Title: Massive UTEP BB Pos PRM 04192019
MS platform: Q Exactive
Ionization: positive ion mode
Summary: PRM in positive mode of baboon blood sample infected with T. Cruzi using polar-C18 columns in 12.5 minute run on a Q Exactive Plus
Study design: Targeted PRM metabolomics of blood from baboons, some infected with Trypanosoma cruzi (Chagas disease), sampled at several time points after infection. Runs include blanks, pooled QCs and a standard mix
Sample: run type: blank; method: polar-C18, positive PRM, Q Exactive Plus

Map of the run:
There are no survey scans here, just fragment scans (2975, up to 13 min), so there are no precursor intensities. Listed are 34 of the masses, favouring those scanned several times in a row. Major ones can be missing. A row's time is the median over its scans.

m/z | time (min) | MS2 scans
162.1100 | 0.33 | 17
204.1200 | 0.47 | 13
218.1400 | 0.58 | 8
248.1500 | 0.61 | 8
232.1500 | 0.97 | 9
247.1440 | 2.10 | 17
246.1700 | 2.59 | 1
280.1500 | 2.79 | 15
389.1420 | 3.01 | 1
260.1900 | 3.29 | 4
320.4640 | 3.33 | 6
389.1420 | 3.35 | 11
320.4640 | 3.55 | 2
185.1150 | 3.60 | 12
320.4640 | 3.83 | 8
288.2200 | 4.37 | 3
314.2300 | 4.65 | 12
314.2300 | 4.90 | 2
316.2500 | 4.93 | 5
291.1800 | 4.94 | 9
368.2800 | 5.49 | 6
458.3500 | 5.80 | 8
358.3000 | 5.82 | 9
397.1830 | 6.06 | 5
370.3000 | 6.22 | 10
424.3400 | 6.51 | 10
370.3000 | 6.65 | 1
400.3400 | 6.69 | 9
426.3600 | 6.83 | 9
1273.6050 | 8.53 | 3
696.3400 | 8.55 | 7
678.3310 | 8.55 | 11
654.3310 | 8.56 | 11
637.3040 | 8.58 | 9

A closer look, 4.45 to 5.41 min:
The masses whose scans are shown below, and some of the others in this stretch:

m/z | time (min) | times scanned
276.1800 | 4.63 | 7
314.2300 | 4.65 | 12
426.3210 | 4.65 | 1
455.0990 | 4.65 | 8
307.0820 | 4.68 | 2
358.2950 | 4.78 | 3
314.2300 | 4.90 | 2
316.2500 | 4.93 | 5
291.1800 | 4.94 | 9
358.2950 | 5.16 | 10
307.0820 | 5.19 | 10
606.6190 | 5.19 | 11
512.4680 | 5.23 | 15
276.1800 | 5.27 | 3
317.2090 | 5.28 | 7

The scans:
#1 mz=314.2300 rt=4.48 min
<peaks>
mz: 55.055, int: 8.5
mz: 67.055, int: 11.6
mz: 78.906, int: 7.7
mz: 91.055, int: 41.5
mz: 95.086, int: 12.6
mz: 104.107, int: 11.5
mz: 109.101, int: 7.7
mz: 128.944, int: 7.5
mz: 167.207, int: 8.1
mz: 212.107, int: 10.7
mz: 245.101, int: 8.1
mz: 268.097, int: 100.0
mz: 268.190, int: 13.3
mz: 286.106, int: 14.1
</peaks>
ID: Best ion formula, uncertain: C17H32NO4+. This scan alone may not settle the call.

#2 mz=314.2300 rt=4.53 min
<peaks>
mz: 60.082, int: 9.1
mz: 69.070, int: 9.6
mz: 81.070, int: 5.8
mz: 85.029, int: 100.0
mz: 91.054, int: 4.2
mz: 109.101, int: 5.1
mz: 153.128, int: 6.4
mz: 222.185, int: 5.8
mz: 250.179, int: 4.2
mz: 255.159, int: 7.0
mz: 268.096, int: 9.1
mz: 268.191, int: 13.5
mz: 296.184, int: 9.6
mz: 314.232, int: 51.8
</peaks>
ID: Best ion formula, uncertain: C17H32NO4+. Estimated probability 0.76.
Fragment ions: 60.082 C3H10N+; 69.070 C5H9+; 81.070 C6H9+; 85.029 C4H5O2+; 91.054 C7H7+; 109.101 C8H13+; 153.128 C10H17O+ (C7H15NO3 lost); 222.185 C14H24NO+ (C3H8O3 lost); 250.179 C15H24NO2+; 255.159 C14H23O4+ (C3H9N lost); 268.191 C15H26NO3+ (C2H6O lost); 314.232 precursor

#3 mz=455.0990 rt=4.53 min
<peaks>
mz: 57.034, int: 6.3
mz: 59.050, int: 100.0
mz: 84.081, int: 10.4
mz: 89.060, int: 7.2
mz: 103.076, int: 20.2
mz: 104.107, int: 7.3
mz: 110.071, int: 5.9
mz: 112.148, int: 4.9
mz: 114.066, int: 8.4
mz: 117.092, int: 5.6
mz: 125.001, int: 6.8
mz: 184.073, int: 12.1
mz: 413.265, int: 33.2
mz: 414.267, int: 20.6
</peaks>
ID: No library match. No formula scored well. By mass alone: 104.107 C5H14NO+, 89.060 C4H9O2+, 84.081 C5H10N+, 59.050 C3H7O+, 57.034 C3H5O+.

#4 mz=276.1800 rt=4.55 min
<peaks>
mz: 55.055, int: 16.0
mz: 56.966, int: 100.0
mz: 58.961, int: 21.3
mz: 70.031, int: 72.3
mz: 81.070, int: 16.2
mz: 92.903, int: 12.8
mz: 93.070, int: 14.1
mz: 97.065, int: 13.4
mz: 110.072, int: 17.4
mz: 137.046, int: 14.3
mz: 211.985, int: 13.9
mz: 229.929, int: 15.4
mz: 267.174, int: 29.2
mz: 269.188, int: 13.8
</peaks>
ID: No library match. No formula scored well. By mass alone: 81.070 C6H9+, 55.055 C4H7+.

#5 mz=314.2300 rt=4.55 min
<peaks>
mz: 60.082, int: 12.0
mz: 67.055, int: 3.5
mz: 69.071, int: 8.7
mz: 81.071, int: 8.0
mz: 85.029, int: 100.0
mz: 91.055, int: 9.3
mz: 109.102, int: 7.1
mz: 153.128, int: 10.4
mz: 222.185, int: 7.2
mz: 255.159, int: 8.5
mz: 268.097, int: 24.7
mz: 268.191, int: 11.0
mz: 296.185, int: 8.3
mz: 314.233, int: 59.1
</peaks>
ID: Best ion formula, uncertain: C17H32NO4+. Estimated probability 0.76.
Fragment ions: 60.082 C3H10N+; 69.071 C5H9+; 81.071 C6H9+; 85.029 C4H5O2+; 91.055 C7H7+; 109.102 C8H13+; 153.128 C10H17O+ (C7H15NO3 lost); 222.185 C14H24NO+ (C3H8O3 lost); 255.159 C14H23O4+ (C3H9N lost); 268.191 C15H26NO3+ (C2H6O lost); 314.233 precursor

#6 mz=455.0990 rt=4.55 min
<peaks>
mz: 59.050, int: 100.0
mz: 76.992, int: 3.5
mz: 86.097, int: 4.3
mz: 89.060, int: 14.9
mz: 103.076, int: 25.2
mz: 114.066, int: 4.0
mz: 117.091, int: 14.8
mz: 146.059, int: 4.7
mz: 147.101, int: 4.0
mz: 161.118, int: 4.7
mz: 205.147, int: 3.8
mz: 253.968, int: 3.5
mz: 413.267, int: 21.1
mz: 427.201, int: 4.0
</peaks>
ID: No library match. No formula scored well. By mass alone: 89.060 C4H9O2+, 59.050 C3H7O+.

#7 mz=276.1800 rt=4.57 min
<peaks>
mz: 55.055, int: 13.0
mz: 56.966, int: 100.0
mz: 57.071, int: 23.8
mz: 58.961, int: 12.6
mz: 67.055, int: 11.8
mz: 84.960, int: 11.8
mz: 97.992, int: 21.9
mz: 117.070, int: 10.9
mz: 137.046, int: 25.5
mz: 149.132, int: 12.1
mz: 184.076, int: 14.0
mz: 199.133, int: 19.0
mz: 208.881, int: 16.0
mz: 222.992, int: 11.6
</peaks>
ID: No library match. No formula scored well. By mass alone: 117.070 C9H9+, 67.055 C5H7+, 57.071 C4H9+, 55.055 C4H7+.

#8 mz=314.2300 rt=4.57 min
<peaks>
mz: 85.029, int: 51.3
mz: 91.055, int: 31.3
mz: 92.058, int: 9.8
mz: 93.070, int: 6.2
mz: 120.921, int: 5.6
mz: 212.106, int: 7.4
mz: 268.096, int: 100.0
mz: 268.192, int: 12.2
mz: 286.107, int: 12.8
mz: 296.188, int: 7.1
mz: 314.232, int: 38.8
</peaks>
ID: Best ion formula, uncertain: C17H32NO4+. This scan alone may not settle the call.

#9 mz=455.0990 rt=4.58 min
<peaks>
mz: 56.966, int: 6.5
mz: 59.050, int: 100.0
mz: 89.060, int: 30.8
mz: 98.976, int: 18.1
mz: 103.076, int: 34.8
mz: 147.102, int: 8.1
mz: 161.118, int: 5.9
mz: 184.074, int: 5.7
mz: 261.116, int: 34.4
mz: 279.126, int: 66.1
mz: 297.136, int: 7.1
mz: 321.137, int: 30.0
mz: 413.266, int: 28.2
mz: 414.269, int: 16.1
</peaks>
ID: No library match. No formula scored well. By mass alone: 89.060 C4H9O2+, 59.050 C3H7O+.

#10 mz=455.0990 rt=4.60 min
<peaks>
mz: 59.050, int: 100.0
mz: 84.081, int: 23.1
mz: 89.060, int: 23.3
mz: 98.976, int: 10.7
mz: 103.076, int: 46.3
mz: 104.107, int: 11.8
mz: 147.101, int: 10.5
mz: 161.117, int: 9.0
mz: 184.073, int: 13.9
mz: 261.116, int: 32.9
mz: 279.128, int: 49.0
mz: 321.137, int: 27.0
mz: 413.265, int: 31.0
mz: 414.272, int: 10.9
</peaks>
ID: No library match. No formula scored well. By mass alone: 104.107 C5H14NO+, 89.060 C4H9O2+, 84.081 C5H10N+, 59.050 C3H7O+.

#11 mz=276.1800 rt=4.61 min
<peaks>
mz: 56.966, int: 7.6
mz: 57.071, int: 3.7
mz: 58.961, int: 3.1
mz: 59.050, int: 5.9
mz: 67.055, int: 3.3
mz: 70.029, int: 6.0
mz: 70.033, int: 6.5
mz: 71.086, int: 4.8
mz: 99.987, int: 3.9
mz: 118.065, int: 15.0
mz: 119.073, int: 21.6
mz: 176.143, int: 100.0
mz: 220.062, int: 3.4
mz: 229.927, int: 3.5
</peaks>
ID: Best ion formula, uncertain: C13H26NO5+. This scan alone may not settle the call. Estimated probability 0.81.
Fragment ions: 59.050 C3H7O+; 70.029 C3H4NO+; 71.086 C5H11+; 118.065 C8H8N+; 176.143 C12H18N+

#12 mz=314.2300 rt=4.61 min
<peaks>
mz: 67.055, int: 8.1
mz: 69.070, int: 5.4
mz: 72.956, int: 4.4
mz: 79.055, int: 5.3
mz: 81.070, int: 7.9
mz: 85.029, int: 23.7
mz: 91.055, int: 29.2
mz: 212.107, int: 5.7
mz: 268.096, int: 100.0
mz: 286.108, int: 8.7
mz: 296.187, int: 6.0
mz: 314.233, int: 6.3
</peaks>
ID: Composition C17H32NO4+; not identified further. This scan alone may not settle the call. Much of the strong signal is not assigned to this ion.

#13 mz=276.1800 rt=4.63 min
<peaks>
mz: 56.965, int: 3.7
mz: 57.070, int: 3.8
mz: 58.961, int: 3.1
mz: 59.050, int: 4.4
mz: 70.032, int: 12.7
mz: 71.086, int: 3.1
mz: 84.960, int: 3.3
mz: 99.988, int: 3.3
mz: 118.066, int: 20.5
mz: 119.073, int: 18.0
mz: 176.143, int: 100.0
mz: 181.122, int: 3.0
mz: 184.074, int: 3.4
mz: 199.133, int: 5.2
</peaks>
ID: Best ion formula, uncertain: C13H26NO5+. This scan alone may not settle the call. Estimated probability 0.83.
Fragment ions: 59.050 C3H7O+; 118.066 C8H8N+; 176.143 C12H18N+; 199.133 C11H19O3+ (C2H7NO2 lost)

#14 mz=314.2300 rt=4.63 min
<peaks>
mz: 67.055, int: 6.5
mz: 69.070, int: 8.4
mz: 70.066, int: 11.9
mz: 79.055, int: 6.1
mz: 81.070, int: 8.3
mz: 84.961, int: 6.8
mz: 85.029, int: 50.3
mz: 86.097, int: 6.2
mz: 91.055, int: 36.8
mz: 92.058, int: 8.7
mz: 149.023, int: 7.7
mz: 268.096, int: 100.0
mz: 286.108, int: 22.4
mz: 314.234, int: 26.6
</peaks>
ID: Best ion formula, uncertain: C17H32NO4+. This scan alone may not settle the call.

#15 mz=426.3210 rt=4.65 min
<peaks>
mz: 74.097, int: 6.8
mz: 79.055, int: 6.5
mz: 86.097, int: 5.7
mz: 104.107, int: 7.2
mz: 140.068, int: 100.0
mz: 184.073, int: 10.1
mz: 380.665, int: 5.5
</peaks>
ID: Best ion formula, uncertain: C24H44NO5+. This scan alone may not settle the call. Much of the strong signal is not assigned to this ion.

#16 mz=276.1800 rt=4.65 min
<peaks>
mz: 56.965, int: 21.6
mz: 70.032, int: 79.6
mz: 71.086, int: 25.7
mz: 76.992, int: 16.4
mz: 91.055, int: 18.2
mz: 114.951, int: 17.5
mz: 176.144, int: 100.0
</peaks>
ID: Best ion formula, uncertain: C13H26NO5+. This scan alone may not settle the call. Estimated probability 0.85.
Fragment ions: 71.086 C5H11+; 91.055 C7H7+; 176.144 C12H18N+

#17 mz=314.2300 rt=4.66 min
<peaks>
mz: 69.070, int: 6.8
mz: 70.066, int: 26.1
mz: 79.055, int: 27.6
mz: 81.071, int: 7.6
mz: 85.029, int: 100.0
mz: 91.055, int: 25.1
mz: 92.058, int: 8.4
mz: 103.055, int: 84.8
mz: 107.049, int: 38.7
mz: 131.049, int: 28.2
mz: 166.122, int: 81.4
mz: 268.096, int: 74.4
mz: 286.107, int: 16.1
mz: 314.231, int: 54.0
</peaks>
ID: Best ion formula, uncertain: C17H32NO4+. This scan alone may not settle the call. Estimated probability 0.65.
Fragment ions: 69.070 C5H9+; 70.066 C4H8N+; 79.055 C6H7+; 81.071 C6H9+; 85.029 C4H5O2+; 91.055 C7H7+; 103.055 C8H7+; 107.049 C7H7O+; 131.049 C9H7O+; 166.122 C10H16NO+ (C7H16O3 lost); 314.231 precursor

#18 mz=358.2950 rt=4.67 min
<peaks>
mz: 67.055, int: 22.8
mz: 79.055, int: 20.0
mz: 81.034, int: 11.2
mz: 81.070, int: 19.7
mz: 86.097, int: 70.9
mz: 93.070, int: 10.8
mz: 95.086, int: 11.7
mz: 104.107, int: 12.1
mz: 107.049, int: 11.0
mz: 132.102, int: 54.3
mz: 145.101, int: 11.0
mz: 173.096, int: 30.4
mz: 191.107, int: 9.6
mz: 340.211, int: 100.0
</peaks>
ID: Best ion formula, uncertain: C20H40NO4+. This scan alone may not settle the call. Estimated probability 0.85.
Fragment ions: 67.055 C5H7+; 79.055 C6H7+; 81.034 C5H5O+; 81.070 C6H9+; 93.070 C7H9+; 95.086 C7H11+; 107.049 C7H7O+; 145.101 C11H13+; 173.096 C12H13O+; 191.107 C12H15O2+

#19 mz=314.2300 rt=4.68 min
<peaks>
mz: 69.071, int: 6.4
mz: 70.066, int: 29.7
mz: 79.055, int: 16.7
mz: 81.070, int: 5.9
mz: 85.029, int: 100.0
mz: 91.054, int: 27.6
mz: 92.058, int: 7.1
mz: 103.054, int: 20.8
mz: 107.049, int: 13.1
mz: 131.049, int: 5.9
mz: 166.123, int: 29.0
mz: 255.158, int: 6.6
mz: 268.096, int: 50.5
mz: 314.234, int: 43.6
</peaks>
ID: Best ion formula, uncertain: C17H32NO4+. This scan alone may not settle the call. Estimated probability 0.68.
Fragment ions: 69.071 C5H9+; 70.066 C4H8N+; 79.055 C6H7+; 81.070 C6H9+; 85.029 C4H5O2+; 91.054 C7H7+; 103.054 C8H7+; 107.049 C7H7O+; 131.049 C9H7O+; 166.123 C10H16NO+ (C7H16O3 lost); 255.158 C14H23O4+ (C3H9N lost); 314.234 precursor

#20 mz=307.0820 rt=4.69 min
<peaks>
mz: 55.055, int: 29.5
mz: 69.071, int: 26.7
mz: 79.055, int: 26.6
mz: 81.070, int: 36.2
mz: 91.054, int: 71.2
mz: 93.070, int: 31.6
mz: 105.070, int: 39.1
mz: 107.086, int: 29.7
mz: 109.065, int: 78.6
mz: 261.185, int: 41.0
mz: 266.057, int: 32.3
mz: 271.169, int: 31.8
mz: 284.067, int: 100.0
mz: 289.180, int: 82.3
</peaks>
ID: Best ion formula, uncertain: C16H11N4O3+. The call may need more than this one scan.

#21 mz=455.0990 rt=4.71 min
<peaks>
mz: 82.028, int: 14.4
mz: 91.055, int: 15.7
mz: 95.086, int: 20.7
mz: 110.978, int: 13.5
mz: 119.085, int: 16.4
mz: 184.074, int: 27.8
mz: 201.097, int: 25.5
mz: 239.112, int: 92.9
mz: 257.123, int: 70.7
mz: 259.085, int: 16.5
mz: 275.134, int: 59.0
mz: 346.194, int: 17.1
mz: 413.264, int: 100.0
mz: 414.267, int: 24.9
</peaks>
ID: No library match. No formula scored well. By mass alone: 95.086 C7H11+, 91.055 C7H7+.

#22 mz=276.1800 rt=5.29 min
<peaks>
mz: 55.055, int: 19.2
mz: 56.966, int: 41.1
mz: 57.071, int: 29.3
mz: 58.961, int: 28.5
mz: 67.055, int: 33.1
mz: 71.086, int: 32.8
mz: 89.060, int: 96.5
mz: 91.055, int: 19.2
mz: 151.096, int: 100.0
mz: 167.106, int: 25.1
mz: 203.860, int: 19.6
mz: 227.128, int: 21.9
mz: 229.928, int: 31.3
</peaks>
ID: Best ion formula, uncertain: C13H26NO5+. This scan alone may not settle the call. Estimated probability 0.83.
Fragment ions: 55.055 C4H7+; 57.071 C4H9+; 67.055 C5H7+; 71.086 C5H11+; 89.060 C4H9O2+ (C9H17NO3 lost); 91.055 C7H7+; 151.096 C6H15O4+ (C7H11NO lost); 167.106 C10H15O2+; 227.128 C12H19O4+

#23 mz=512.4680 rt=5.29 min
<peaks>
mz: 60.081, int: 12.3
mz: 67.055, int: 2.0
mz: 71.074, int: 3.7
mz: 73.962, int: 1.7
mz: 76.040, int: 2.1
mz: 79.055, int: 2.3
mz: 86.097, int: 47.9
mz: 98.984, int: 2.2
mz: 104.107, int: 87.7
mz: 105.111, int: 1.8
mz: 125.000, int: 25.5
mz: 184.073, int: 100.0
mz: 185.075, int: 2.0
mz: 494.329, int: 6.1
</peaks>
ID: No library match. No formula scored well. By mass alone: 104.107 C5H14NO+, 86.097 C5H12N+, 60.081 C3H10N+.

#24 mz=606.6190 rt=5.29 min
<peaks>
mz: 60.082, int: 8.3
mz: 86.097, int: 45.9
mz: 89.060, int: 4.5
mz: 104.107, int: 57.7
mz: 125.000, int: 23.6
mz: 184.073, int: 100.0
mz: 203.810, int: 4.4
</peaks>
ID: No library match. No formula scored well. By mass alone: 104.107 C5H14NO+, 86.097 C5H12N+, 60.082 C3H10N+.

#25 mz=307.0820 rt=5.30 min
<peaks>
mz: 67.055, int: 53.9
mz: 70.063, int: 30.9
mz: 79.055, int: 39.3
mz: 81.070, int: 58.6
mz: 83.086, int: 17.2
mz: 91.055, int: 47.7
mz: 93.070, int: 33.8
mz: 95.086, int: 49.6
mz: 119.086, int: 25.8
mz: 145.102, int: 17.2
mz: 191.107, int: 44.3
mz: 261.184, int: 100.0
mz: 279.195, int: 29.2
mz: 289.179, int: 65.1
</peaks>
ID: Best ion formula, uncertain: C15H15O7+. The call may need more than this one scan. Estimated probability 0.55.
Fragment ions: 67.055 C5H7+; 79.055 C6H7+; 81.070 C6H9+; 91.055 C7H7+; 93.070 C7H9+; 95.086 C7H11+; 119.086 C9H11+ (C6H4O7 lost); 145.102 C11H13+ (C4H2O7 lost); 191.107 C12H15O2+ (C3O5 lost)

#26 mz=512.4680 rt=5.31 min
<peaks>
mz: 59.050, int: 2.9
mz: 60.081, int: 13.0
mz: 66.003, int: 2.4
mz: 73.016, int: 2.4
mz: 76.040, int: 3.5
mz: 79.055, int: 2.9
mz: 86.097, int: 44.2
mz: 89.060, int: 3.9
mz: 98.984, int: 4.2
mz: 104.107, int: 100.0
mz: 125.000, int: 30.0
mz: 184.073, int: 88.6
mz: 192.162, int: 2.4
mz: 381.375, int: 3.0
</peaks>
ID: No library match. No formula scored well. By mass alone: 104.107 C5H14NO+, 86.097 C5H12N+, 60.081 C3H10N+.

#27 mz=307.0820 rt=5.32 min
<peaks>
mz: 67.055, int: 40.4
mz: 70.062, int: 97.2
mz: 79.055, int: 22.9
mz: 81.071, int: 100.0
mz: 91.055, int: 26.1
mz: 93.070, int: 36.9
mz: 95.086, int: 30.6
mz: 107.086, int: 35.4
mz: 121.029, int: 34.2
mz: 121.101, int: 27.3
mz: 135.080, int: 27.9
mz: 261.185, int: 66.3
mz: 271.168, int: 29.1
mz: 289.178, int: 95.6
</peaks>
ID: Best ion formula, uncertain: C16H11N4O3+. The call may need more than this one scan.

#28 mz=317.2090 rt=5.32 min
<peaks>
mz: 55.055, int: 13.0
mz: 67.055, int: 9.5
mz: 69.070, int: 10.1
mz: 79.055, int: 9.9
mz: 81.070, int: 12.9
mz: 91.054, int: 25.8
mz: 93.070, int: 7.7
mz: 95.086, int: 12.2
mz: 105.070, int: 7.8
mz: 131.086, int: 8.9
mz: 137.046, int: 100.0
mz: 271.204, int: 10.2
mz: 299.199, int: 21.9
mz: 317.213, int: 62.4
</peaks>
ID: Composition C20H29O3+; not identified further. This scan alone may not settle the call. Estimated probability 0.96.
Candidates, with the chance of each: prostaglandin J2, CCCCCC(O)C=CC1=C(C=CCCCCC(=O)O)CCC1=O as [M+H-H2O]+ (0.12); Prostaglandin E2, CCCCCC(O)C=CC1C(O)CC(=O)C1CC=CCCCC(=O)O as [M+H-2H2O]+ (0.06); CCCCCC=CC=C1C(=O)CC(O)C1CC=CCCCC(=O)O as [M+H-H2O]+ (0.05); not listed (0.77)
Fragment ions: 55.055 C4H7+; 67.055 C5H7+; 69.070 C5H9+; 79.055 C6H7+; 81.070 C6H9+; 91.054 C7H7+; 93.070 C7H9+; 95.086 C7H11+; 105.070 C8H9+; 131.086 C10H11+ (C10H18O3 lost); 271.204 C19H27O+ (CH2O2 lost); 299.199 C20H27O2+ (H2O lost); 317.213 precursor

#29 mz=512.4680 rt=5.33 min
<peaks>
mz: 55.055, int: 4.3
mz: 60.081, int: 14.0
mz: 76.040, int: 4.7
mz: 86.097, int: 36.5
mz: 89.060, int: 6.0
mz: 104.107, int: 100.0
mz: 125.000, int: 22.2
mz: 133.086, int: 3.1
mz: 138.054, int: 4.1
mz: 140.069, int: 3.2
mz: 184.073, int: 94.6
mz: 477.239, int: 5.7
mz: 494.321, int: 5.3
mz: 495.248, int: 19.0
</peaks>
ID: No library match. No formula scored well. By mass alone: 104.107 C5H14NO+, 89.060 C4H9O2+, 86.097 C5H12N+, 60.081 C3H10N+.

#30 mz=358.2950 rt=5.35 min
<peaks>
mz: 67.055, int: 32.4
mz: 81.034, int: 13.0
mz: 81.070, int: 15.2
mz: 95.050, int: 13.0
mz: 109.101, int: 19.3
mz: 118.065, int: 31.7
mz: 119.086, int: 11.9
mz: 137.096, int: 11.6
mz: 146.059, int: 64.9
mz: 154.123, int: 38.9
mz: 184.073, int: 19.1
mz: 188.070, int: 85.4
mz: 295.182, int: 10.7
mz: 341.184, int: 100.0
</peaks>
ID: Composition C20H40NO4+; not identified further. This scan alone may not settle the call.

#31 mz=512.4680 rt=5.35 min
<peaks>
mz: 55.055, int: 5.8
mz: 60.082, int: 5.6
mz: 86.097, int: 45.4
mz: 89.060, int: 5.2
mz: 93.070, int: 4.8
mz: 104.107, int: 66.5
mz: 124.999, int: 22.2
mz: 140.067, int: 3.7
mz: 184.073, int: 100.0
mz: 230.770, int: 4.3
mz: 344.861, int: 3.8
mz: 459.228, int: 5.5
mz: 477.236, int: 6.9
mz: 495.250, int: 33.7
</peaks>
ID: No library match. No formula scored well. By mass alone: 104.107 C5H14NO+, 89.060 C4H9O2+, 86.097 C5H12N+, 60.082 C3H10N+, 55.055 C4H7+.

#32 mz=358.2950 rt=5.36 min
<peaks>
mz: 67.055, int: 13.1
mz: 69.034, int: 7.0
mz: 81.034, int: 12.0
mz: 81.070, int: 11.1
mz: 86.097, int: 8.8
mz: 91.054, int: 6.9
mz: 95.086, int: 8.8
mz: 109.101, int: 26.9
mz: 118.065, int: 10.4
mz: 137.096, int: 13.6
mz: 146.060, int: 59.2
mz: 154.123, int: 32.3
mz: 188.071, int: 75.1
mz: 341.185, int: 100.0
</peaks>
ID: Best ion formula, uncertain: C20H40NO4+. This scan alone may not settle the call.

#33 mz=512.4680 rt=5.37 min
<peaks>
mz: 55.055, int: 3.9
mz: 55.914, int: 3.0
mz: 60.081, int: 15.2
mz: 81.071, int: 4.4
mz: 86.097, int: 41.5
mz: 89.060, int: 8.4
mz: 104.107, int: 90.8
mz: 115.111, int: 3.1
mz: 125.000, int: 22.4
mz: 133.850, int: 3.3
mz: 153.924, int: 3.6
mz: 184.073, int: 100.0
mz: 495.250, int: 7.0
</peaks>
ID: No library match. No formula scored well. By mass alone: 104.107 C5H14NO+, 89.060 C4H9O2+, 86.097 C5H12N+, 60.081 C3H10N+.

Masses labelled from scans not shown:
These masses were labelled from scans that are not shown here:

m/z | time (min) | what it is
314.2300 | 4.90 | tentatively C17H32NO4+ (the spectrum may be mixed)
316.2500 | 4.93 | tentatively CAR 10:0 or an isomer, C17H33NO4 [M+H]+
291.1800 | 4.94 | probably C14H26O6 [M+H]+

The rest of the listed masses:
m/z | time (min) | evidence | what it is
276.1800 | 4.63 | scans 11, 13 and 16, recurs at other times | tentatively C13H26NO5+ (perhaps background, or a peak's tail)
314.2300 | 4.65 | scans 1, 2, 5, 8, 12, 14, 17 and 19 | tentatively C17H32NO4+
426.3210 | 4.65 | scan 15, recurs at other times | tentatively C24H44NO5+ (the spectrum may be mixed) (perhaps background, or a peak's tail)
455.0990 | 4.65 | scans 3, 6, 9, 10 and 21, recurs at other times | unknown (perhaps background, or a peak's tail)
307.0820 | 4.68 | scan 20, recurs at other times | tentatively C16H11N4O3+ (perhaps background, or a peak's tail)
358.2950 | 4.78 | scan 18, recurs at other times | tentatively C20H40NO4+ (perhaps background, or a peak's tail)
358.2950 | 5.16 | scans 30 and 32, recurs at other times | probably C20H40NO4+ (perhaps background, or a peak's tail)
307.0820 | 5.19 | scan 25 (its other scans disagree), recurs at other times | tentatively C15H15O7+ (perhaps background, or a peak's tail)
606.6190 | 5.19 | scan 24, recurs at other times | unknown (perhaps background, or a peak's tail)
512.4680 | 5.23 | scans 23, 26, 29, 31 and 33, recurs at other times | unknown (perhaps background, or a peak's tail)
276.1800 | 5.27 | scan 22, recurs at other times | tentatively C13H26NO5+ (perhaps background, or a peak's tail)
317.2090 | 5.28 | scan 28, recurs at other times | probably C20H29O3+ (perhaps background, or a peak's tail)